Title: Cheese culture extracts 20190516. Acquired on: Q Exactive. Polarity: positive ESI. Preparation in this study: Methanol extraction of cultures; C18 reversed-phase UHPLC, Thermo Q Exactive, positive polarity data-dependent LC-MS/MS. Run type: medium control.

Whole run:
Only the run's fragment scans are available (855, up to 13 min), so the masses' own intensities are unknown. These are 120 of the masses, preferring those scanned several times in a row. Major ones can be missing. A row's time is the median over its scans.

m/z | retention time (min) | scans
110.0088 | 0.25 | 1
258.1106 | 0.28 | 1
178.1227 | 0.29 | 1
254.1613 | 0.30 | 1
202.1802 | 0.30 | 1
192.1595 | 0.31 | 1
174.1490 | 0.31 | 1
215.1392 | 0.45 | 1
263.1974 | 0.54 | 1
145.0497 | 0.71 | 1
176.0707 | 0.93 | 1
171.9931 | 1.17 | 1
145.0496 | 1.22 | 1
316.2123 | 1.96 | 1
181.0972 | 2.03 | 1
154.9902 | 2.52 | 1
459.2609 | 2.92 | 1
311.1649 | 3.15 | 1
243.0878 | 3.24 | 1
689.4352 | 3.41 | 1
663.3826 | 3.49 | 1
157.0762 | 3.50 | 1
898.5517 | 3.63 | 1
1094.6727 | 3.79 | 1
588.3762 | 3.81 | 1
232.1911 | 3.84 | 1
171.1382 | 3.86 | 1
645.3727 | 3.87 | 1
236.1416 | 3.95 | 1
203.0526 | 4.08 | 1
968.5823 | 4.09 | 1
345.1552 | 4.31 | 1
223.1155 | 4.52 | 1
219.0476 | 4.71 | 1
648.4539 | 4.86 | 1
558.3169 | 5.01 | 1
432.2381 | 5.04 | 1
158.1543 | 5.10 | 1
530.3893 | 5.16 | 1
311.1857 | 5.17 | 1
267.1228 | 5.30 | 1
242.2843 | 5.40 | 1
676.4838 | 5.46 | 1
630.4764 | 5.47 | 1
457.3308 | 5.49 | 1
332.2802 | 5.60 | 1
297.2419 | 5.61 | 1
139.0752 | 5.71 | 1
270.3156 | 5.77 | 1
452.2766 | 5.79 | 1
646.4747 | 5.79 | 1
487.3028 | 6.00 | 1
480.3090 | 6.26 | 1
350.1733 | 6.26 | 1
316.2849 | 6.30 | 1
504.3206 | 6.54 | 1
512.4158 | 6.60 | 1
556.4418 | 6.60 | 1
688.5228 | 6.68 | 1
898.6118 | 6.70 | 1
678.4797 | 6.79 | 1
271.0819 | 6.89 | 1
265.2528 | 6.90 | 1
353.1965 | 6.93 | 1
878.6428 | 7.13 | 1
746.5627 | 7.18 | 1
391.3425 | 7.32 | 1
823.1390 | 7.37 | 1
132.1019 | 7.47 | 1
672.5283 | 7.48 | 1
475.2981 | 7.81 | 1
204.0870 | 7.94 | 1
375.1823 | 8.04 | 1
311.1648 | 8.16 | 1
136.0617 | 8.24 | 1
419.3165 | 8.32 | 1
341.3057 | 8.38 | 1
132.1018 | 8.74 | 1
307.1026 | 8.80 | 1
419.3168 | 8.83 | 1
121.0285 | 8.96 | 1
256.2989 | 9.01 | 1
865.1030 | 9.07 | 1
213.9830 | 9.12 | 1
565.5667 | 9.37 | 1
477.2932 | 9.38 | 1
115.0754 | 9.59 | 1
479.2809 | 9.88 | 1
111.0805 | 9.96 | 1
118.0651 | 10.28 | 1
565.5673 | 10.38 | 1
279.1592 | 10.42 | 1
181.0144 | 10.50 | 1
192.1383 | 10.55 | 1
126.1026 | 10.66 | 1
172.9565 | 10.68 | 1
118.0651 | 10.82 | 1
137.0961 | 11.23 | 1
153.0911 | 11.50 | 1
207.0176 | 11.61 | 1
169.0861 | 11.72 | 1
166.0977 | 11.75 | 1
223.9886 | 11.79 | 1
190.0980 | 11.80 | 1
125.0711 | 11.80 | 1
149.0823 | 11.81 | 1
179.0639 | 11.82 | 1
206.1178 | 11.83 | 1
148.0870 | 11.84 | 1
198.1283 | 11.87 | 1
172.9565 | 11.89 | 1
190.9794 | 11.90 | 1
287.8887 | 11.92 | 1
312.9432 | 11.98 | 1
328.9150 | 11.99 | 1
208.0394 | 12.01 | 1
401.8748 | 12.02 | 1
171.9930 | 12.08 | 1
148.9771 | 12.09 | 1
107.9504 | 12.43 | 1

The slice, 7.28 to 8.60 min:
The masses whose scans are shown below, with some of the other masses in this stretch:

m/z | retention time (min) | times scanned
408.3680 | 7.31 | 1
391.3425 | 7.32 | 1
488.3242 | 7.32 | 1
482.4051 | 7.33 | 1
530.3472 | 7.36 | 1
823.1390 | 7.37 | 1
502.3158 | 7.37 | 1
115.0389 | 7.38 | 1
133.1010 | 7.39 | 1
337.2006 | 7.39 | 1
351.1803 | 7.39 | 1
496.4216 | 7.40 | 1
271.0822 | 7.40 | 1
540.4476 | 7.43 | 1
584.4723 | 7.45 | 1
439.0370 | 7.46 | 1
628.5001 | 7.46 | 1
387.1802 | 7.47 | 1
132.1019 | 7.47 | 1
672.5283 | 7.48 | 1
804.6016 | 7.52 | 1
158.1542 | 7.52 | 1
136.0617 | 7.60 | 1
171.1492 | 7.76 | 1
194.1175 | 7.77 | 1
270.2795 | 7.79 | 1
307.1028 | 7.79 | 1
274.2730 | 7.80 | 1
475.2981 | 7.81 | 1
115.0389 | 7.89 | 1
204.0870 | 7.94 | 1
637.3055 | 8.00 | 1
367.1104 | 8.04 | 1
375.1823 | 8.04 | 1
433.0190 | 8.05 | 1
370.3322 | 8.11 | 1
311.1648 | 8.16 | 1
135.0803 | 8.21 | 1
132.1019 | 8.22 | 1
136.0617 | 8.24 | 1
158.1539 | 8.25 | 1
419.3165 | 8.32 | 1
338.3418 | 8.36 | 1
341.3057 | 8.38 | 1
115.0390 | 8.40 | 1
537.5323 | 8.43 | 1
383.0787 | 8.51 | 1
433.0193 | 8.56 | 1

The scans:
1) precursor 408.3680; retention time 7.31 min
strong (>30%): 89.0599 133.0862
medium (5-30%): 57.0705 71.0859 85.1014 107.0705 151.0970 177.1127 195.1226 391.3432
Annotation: Tentatively 2-[2-[2-(2-tetradecoxyethoxy)ethoxy]ethoxy]ethanol, CCCCCCCCCCCCCCOCCOCCOCCOCCO or a related isomer (C22H46O5, [M+NH4]+). Class: Organooxygen compounds.
Peak assignments: 57.0705 C4H9+; 71.0859 C5H11+; 85.1014 C6H13+; 107.0705 C4H11O3+; 151.0970 C6H15O4+; 195.1226 C8H19O5+; 391.3432 C22H47O5+ loss of NH3

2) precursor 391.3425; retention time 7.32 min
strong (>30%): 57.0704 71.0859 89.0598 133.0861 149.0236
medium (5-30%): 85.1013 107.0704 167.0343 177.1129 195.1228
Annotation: Elutes with scan 1, and the two masses fit one molecule, C22H46O5, as [M+NH4]+ there and [M+H]+ here. So this ion is probably C22H47O5+.
Peak assignments: 57.0704 C4H9+; 71.0859 C5H11+; 85.1013 C6H13+; 107.0704 C4H11O3+; 195.1228 C8H19O5+
Ranked candidates for C22H46O5 [M+H]+: 2-[2-[2-(2-tetradecoxyethoxy)ethoxy]ethoxy]ethanol, CCCCCCCCCCCCCCOCCOCCOCCOCCO (46%); none of these (54%)

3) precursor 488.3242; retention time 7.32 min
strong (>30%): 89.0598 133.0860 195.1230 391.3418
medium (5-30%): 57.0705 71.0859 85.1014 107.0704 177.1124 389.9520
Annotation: [M+NH4]+ of C22H46O8S; probably CCCCCCCCCCCCCCOCCOCCOCCOCCOS(=O)(=O)O or a near isomer. Class: Organic sulfuric acids and derivatives.
Peak assignments: 57.0705 C4H9+; 71.0859 C5H11+; 85.1014 C6H13+; 89.0598 C4H9O2+; 107.0704 C4H11O3+; 133.0860 C6H13O3+; 177.1124 C8H17O4+; 195.1230 C8H19O5+; 391.3418 C22H47O5+ loss of H3NO3S

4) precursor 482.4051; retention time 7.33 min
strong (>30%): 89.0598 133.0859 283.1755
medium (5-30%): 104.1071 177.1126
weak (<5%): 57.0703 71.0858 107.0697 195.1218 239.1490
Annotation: Ion C25H56NO7+, likely [M+NH4]+ of C25H52O7; structure open. Class: Organooxygen compounds.
Peak assignments: 71.0858 C5H11+; 239.1490 C10H23O6+; 283.1755 C12H27O7+
Ranked candidates for C25H52O7 [M+NH4]+: CCCCCCCCCCCCCOCCOCCOCCOCCOCCOCCO (27%); CCCCCCCCCCCC(C)OCCOCCOCCOCCOCCOCCO (in silico) (8%); none of these (65%)

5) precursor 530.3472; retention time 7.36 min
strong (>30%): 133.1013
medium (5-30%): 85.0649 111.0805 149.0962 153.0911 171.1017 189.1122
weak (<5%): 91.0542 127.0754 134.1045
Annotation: Ion C31H48NO6+, likely [M+NH4]+ of C31H44O6; structure open. Class: Benzene and substituted derivatives.
Peak assignments: 85.0649 C5H9O+; 91.0542 C7H7+; 111.0805 C7H11O+; 127.0754 C7H11O2+; 133.1013 C10H13+; 149.0962 C10H13O+; 153.0911 C9H13O2+; 171.1017 C9H15O3+; 189.1122 C9H17O4+

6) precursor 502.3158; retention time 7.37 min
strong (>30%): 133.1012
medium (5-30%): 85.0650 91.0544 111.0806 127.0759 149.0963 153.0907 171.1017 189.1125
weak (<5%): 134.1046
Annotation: Level 3: C29H40O6 | [M+NH4]+ | O1C(c2ccc(CCC)cc2)OC(CCC)C2OC(c3ccc(CCC)cc3)OC(C(O)CO)C12 or isomer. Belongs to Benzenoids / Benzene and substituted derivatives.
Peak assignments: 85.0650 C5H9O+; 91.0544 C7H7+; 133.1012 C10H13+; 149.0963 C10H13O+; 153.0907 C9H13O2+; 171.1017 C9H15O3+; 189.1125 C9H17O4+

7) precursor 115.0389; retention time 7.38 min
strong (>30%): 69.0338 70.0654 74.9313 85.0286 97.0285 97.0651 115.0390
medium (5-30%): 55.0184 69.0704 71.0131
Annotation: Losses from the precursor: H2O to 97.0285, CH2O to 85.0286, CH2O2 to 69.0338, C2H4O2 to 55.0184. By mass alone: 97.0285 C5H5O2+, 85.0286 C4H5O2+, 71.0131 C3H3O2+, 69.0338 C4H5O+, 55.0184 C3H3O+. No formula scored well. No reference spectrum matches.

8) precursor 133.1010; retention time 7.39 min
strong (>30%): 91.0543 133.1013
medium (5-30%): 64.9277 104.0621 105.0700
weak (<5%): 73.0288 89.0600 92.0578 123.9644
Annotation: Composition C10H13+; not identified further. Possibly formed in the source.
Peak assignments: 91.0543 C7H7+ loss of C3H6; 105.0700 C8H9+ loss of C2H4; 133.1013 precursor

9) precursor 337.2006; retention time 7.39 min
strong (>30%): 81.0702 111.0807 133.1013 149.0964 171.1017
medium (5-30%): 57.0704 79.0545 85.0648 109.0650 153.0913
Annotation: Ion C19H29O5+, likely [M+H]+ of C19H28O5; structure open.
Peak assignments: 57.0704 C4H9+; 79.0545 C6H7+; 81.0702 C6H9+; 85.0648 C5H9O+; 109.0650 C7H9O+; 111.0807 C7H11O+; 133.1013 C10H13+; 149.0964 C10H13O+; 153.0913 C9H13O2+; 171.1017 C9H15O3+

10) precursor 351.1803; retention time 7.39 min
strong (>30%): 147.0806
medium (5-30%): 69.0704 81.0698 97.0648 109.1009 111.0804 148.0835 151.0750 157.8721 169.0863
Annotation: Composition C19H27O6+; not identified further.
Peak assignments: 69.0704 C5H9+; 81.0698 C6H9+; 97.0648 C6H9O+; 109.1009 C8H13+; 111.0804 C7H11O+; 147.0806 C10H11O+; 151.0750 C9H11O2+; 169.0863 C9H13O3+

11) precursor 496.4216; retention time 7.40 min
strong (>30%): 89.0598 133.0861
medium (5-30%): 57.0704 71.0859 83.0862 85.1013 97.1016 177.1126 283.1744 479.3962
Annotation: Ion C26H58NO7+, likely [M+NH4]+ of C26H54O7; structure open. Class: Organooxygen compounds.
Peak assignments: 57.0704 C4H9+; 71.0859 C5H11+; 83.0862 C6H11+; 85.1013 C6H13+; 97.1016 C7H13+; 479.3962 C26H55O7+ loss of NH3
Ranked candidates for C26H54O7 [M+NH4]+: 3,6,9,12,15,18-Hexaoxadotriacontan-1-ol, CCCCCCCCCCCCCCOCCOCCOCCOCCOCCOCCO (56%); none of these (44%)

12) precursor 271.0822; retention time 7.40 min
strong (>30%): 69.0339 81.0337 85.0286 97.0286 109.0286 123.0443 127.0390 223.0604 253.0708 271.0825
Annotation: Tentative composition C12H15O7+.
Peak assignments: 69.0339 C4H5O+; 81.0337 C5H5O+; 85.0286 C4H5O2+; 97.0286 C5H5O2+; 109.0286 C6H5O2+; 123.0443 C7H7O2+; 127.0390 C6H7O3+; 223.0604 C11H11O5+ loss of CH4O2; 253.0708 C12H13O6+ loss of H2O; 271.0825 precursor

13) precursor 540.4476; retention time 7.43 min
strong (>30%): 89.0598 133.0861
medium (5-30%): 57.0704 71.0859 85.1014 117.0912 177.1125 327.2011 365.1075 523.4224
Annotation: Ion C28H62NO8+, likely [M+NH4]+ of C28H58O8; structure open. Class: Organooxygen compounds.
Peak assignments: 57.0704 C4H9+; 71.0859 C5H11+; 85.1014 C6H13+; 117.0912 C6H13O2+; 327.2011 C14H31O8+; 523.4224 C28H59O8+ loss of NH3
Ranked candidates for C28H58O8 [M+NH4]+: CCCCCCCCCCCCCCOCCOCCOCCOCCOCCOCCOCCO (48%); none of these (52%)

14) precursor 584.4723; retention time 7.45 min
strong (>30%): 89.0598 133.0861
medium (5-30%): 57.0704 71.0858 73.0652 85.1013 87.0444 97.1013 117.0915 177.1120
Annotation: Tentatively CCCCCCCCCCCCCCOCCOCCOCCOCCOCCOCCOCCOCCO or a related isomer (C30H62O9, [M+NH4]+).
Peak assignments: 57.0704 C4H9+; 71.0858 C5H11+; 73.0652 C4H9O+; 85.1013 C6H13+; 87.0444 C4H7O2+; 89.0598 C4H9O2+; 97.1013 C7H13+; 117.0915 C6H13O2+; 133.0861 C6H13O3+; 177.1120 C8H17O4+

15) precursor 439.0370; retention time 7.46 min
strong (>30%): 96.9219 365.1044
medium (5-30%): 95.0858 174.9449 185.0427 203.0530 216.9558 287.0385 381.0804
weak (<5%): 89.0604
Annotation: Likely inorganic or metal-containing ion.

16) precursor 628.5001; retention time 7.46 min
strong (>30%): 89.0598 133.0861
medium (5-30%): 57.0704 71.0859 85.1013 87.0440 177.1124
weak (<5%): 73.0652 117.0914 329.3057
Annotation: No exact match. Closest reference: Polidocanol, CCCCCCCCCCCCOCCOCCOCCOCCOCCOCCOCCOCCOCCO ([M+NH4]+ 600.4681), shifted by +28.0313 (+C2H4). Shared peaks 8, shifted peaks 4. Likely C32H66O10, observed as [M+NH4]+. Likely change: C2H4 more (chain two carbons longer, or two methyls). The formula is firmer than the structure.
Peak assignments: 57.0704 C4H9+; 71.0859 C5H11+; 73.0652 C4H9O+; 85.1013 C6H13+; 87.0440 C4H7O2+; 89.0598 C4H9O2+; 117.0914 C6H13O2+; 133.0861 C6H13O3+; 177.1124 C8H17O4+; 329.3057 C20H41O3+

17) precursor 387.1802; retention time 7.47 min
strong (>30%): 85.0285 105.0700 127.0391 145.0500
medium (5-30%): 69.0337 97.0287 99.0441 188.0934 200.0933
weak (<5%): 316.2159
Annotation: Tentative composition C22H27O6+.
Peak assignments: 69.0337 C4H5O+; 85.0285 C4H5O2+; 97.0287 C5H5O2+; 99.0441 C5H7O2+; 105.0700 C8H9+; 127.0391 C6H7O3+; 145.0500 C6H9O4+

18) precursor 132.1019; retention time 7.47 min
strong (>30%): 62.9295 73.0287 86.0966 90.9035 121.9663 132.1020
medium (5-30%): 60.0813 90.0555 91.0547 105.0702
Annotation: Tentative composition C6H14NO2+.

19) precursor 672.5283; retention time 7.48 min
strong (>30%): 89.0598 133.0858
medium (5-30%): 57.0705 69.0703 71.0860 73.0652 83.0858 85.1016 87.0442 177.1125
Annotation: Tentatively CCCCCCCCCCCCCCOCCOCCOCCOCCOCCOCCOCCOCCOCCOCCO or a related isomer (C34H70O11, [M+NH4]+). Class: Organooxygen compounds.
Peak assignments: 57.0705 C4H9+; 69.0703 C5H9+; 71.0860 C5H11+; 73.0652 C4H9O+; 83.0858 C6H11+; 85.1016 C6H13+; 87.0442 C4H7O2+; 89.0598 C4H9O2+; 133.0858 C6H13O3+; 177.1125 C8H17O4+

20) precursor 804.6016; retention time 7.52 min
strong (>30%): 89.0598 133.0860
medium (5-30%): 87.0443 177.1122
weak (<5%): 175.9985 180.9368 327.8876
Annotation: By mass alone: 133.0860 C6H13O3+, 89.0598 C4H9O2+, 87.0443 C4H7O2+. No formula scored well. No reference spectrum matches.

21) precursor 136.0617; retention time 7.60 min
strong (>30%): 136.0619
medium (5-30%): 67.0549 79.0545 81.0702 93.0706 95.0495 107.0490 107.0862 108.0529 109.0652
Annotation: Tentative composition C5H6N5+.

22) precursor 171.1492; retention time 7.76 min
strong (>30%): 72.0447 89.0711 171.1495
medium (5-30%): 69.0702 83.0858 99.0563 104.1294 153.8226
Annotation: Ion C9H19N2O+, likely [M+H]+ of C9H18N2O; structure open.
Peak assignments: 69.0702 C5H9+; 72.0447 C3H6NO+ loss of C6H13N; 83.0858 C6H11+ loss of C3H8N2O; 89.0711 C3H9N2O+ loss of C6H10; 99.0563 C4H7N2O+ loss of C5H12; 171.1495 precursor
Ranked candidates for C9H18N2O [M+H]+: 3-Cyclohexyl-1,1-dimethylurea, CN(C)C(=O)NC1CCCCC1 (14%); none of these (86%)

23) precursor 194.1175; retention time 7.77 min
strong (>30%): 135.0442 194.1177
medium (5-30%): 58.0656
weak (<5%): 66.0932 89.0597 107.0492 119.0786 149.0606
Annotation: Ion C11H16NO2+, likely [M]+ of C11H16NO2; structure open.
Peak assignments: 58.0656 C3H8N+; 107.0492 C7H7O+ loss of C4H9NO; 135.0442 C8H7O2+ loss of C3H9N; 194.1177 precursor
Ranked candidates for C11H16NO2 [M]+: (4-carboxyphenyl)methyl-trimethylazanium, C[N+](C)(C)Cc1ccc(C(=O)O)cc1 (56%); (3-carboxyphenyl)methyl-trimethylazanium, C[N+](C)(C)Cc1cccc(C(=O)O)c1 (6%); none of these (38%)

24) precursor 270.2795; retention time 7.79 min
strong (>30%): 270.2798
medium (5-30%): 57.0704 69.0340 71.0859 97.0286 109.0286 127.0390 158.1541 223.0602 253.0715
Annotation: Tentative composition C17H36NO+.

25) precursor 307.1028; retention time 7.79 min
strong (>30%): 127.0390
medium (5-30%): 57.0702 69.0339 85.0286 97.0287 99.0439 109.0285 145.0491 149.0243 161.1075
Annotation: Composition C12H19O9+; not identified further.
Peak assignments: 57.0702 C4H9+; 69.0339 C4H5O+; 85.0286 C4H5O2+; 97.0287 C5H5O2+; 99.0439 C5H7O2+; 109.0285 C6H5O2+; 127.0390 C6H7O3+; 145.0491 C6H9O4+; 149.0243 C8H5O3+

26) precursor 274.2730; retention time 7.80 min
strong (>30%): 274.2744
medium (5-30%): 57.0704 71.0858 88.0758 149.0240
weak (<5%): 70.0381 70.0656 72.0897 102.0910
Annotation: Composition C16H36NO2+; not identified further.
Peak assignments: 57.0704 C4H9+; 71.0858 C5H11+; 274.2744 precursor

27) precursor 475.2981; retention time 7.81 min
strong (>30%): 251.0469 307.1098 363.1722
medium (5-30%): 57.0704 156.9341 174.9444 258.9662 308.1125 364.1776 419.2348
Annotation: [M+H]+ of C28H43O4P; best candidate, uncertain: bis(2,4-ditert-butylphenyl) hydrogen phosphate, CC(C)(C)c1ccc(OP(=O)(O)Oc2ccc(C(C)(C)C)cc2C(C)(C)C)c(C(C)(C)C)c1.
Peak assignments: 57.0704 C4H9+; 251.0469 C12H12O4P+; 307.1098 C16H20O4P+; 363.1722 C20H28O4P+; 419.2348 C24H36O4P+ loss of C4H8
Ranked candidates for C28H43O4P [M+H]+: bis(2,4-ditert-butylphenyl) hydrogen phosphate, CC(C)(C)c1ccc(OP(=O)(O)Oc2ccc(C(C)(C)C)cc2C(C)(C)C)c(C(C)(C)C)c1 (56%); none of these (44%)

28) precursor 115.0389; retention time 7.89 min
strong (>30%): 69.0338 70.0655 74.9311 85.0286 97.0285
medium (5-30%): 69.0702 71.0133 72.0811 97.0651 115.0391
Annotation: Losses from the precursor: H2O to 97.0285, CH2O to 85.0286, CH2O2 to 69.0338. By mass alone: 97.0285 C5H5O2+, 85.0286 C4H5O2+, 71.0133 C3H3O2+, 69.0338 C4H5O+. No formula scored well. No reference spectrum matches.

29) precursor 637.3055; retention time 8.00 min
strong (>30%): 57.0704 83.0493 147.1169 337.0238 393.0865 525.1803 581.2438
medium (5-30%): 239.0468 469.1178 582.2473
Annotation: Tentative composition C33H51O8P2+.
Peak assignments: 57.0704 C4H9+; 83.0493 C5H7O+; 147.1169 C11H15+; 239.0468 C11H12O4P+; 337.0238 C11H15O8P2+; 393.0865 C15H23O8P2+; 469.1178 C21H27O8P2+; 525.1803 C25H35O8P2+; 581.2438 C29H43O8P2+ loss of C4H8
Ranked candidates for C33H50O8P2 [M+H]+: CC(C)(C)c1ccc(OP2(=O)OCC3(CO2)COP(=O)(Oc2ccc(C(C)(C)C)cc2C(C)(C)C)OC3)c(C(C)(C)C)c1 (49%); none of these (51%)

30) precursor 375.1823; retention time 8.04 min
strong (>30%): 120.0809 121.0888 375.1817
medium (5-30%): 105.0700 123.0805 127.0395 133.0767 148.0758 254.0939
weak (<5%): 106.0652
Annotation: Ion C22H23N4O2+, likely [M+H]+ of C22H22N4O2; structure open.
Peak assignments: 105.0700 C8H9+; 106.0652 C7H8N+; 120.0809 C8H10N+; 121.0888 C8H11N+•; 123.0805 C8H11O+; 133.0767 C8H9N2+; 148.0758 C9H10NO+; 375.1817 precursor
Ranked candidates for C22H22N4O2 [M+H]+: 4,6-bis[(2,4-dimethylphenyl)diazenyl]benzene-1,3-diol, Cc1ccc(N=Nc2cc(N=Nc3ccc(C)cc3C)c(O)cc2O)c(C)c1 (10%); Cc1ccc(NN=c2ccc(=O)c(=NNc3ccc(C)cc3C)c2=O)c(C)c1 (10%); none of these (80%)

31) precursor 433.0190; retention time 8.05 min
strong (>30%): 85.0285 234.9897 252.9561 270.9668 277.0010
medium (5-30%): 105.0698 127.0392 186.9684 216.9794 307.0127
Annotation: Losses from the precursor: C6H10O5 to 270.9668, C6H12O6 to 252.9561. By mass alone: 127.0392 C6H7O3+, 105.0698 C8H9+, 85.0285 C4H5O2+. No formula scored well. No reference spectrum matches.

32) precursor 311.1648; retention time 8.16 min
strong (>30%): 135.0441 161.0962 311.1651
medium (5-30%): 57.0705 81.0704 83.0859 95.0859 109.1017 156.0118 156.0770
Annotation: [M+H]+ of C20H22O3; probably Avobenzone, COc1ccc(C(=O)CC(=O)c2ccc(C(C)(C)C)cc2)cc1 or a near isomer. Class: Linear 1,3-diarylpropanoids.
Peak assignments: 57.0705 C4H9+; 81.0704 C6H9+; 83.0859 C6H11+; 95.0859 C7H11+; 109.1017 C8H13+; 135.0441 C8H7O2+; 161.0962 C11H13O+; 311.1651 precursor
Ranked candidates for C20H22O3 [M+H]+: Avobenzone, COc1ccc(C(=O)CC(=O)c2ccc(C(C)(C)C)cc2)cc1 (45%); none of these (55%)

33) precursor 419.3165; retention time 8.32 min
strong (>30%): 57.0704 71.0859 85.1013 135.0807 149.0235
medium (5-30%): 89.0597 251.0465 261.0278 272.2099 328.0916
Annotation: Formula candidates: C26H43O4+, score 0.74. If C26H43O4+: assigned ions: 149.0235 C8H5O3+, 135.0807 C9H11O+, 85.1013 C6H13+, 71.0859 C5H11+, 57.0704 C4H9+. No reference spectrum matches.

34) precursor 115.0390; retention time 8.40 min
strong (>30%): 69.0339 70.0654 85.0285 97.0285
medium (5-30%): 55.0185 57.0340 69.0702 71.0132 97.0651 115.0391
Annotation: Losses from the precursor: H2O to 97.0285, CH2O to 85.0285, CH2O2 to 69.0339, C2H4O2 to 55.0185. By mass alone: 97.0285 C5H5O2+, 85.0285 C4H5O2+, 71.0132 C3H3O2+, 69.0339 C4H5O+, 57.0340 C3H5O+, 55.0185 C3H3O+. No formula scored well. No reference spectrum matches.

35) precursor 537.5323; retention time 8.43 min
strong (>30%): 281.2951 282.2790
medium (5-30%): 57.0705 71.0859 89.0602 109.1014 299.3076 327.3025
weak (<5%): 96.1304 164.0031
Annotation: By mass alone: 109.1014 C8H13+, 89.0602 C4H9O2+, 71.0859 C5H11+, 57.0705 C4H9+. No formula scored well. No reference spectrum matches.

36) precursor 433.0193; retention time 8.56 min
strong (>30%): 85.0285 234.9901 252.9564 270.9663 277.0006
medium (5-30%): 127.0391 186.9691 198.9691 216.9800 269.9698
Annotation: Losses from the precursor: C6H10O5 to 270.9663, C6H12O6 to 252.9564. By mass alone: 127.0391 C6H7O3+, 85.0285 C4H5O2+. No formula scored well. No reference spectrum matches.

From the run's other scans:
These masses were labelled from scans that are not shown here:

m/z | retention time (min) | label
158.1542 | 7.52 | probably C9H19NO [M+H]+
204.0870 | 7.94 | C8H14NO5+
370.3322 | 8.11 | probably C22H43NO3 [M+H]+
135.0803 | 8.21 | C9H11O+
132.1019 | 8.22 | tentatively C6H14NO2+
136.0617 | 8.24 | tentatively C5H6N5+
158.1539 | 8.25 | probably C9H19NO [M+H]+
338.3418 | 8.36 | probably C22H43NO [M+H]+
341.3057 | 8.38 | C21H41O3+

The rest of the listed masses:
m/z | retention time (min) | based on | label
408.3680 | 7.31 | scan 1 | tentatively 2-[2-[2-(2-tetradecoxyethoxy)ethoxy]ethoxy]ethanol or an isomer, C22H46O5 [M+NH4]+, usually a lab contaminant
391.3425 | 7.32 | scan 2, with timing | probably [M+H]+ of the molecule that gives 408.3680 (C22H46O5), usually a lab contaminant
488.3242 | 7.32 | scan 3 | likely CCCCCCCCCCCCCCOCCOCCOCCOCCOS(=O)(=O)O or an isomer, C22H46O8S [M+NH4]+, usually a lab contaminant
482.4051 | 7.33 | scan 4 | probably C25H52O7 [M+NH4]+
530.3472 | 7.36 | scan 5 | probably C31H44O6 [M+NH4]+
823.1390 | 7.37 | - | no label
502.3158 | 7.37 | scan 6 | tentatively CCCc1ccc(C2OC(C(O)CO)C3OC(c4ccc(CCC)cc4)OC(CCC)C3O2)cc1 or an isomer, C29H40O6 [M+NH4]+
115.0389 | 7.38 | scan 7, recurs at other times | no label (perhaps background, or a peak's tail)
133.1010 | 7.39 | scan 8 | C10H13+
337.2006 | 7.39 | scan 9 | probably C19H28O5 [M+H]+
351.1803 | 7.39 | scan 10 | C19H27O6+
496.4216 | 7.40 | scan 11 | probably C26H54O7 [M+NH4]+, in a PEG-type series, so probably a contaminant
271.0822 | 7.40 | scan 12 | tentatively C12H15O7+
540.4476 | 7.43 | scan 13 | probably C28H58O8 [M+NH4]+, in a PEG-type series, so probably a contaminant
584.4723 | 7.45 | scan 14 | tentatively CCCCCCCCCCCCCCOCCOCCOCCOCCOCCOCCOCCOCCO or an isomer, C30H62O9 [M+NH4]+, usually a lab contaminant
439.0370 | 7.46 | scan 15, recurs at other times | probably an inorganic or metal-containing ion (perhaps background, or a peak's tail)
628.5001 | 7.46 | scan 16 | probably C32H66O10 [M+NH4]+, in a PEG-type series, so probably a contaminant
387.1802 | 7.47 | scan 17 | tentatively C22H27O6+
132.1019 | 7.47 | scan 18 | tentatively C6H14NO2+
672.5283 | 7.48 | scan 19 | tentatively CCCCCCCCCCCCCCOCCOCCOCCOCCOCCOCCOCCOCCOCCOCCO or an isomer, C34H70O11 [M+NH4]+, usually a lab contaminant
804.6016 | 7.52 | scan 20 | no label
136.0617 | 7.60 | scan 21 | tentatively C5H6N5+
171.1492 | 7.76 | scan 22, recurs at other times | probably C9H18N2O [M+H]+ (perhaps background, or a peak's tail)
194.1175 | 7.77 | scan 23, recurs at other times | probably C11H16NO2 [M]+ (perhaps background, or a peak's tail)
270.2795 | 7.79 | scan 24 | tentatively C17H36NO+
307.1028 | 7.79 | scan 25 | C12H19O9+
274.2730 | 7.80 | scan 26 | C16H36NO2+
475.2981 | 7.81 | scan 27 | tentatively bis(2,4-ditert-butylphenyl) hydrogen phosphate, C28H43O4P [M+H]+, usually a lab contaminant
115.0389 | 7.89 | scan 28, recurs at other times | no label (perhaps background, or a peak's tail)
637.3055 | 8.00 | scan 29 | tentatively C33H51O8P2+
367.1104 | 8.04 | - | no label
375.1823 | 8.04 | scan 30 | probably C22H22N4O2 [M+H]+
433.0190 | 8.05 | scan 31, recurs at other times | no label (perhaps background, or a peak's tail)
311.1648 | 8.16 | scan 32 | likely Avobenzone or an isomer, C20H22O3 [M+H]+
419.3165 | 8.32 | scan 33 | no label
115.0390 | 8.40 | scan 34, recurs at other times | no label (perhaps background, or a peak's tail)
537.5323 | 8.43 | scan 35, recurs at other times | no label (perhaps background, or a peak's tail)
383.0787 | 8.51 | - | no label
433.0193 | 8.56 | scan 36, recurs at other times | no label (perhaps background, or a peak's tail)

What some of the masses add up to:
- At 7.31 min, 2 masses probably come from one molecule, tentatively 2-[2-[2-(2-tetradecoxyethoxy)ethoxy]ethoxy]ethanol or an isomer (C22H46O5), usually a lab contaminant: 408.3680 [M+NH4]+ and 391.3425 [M+H]+.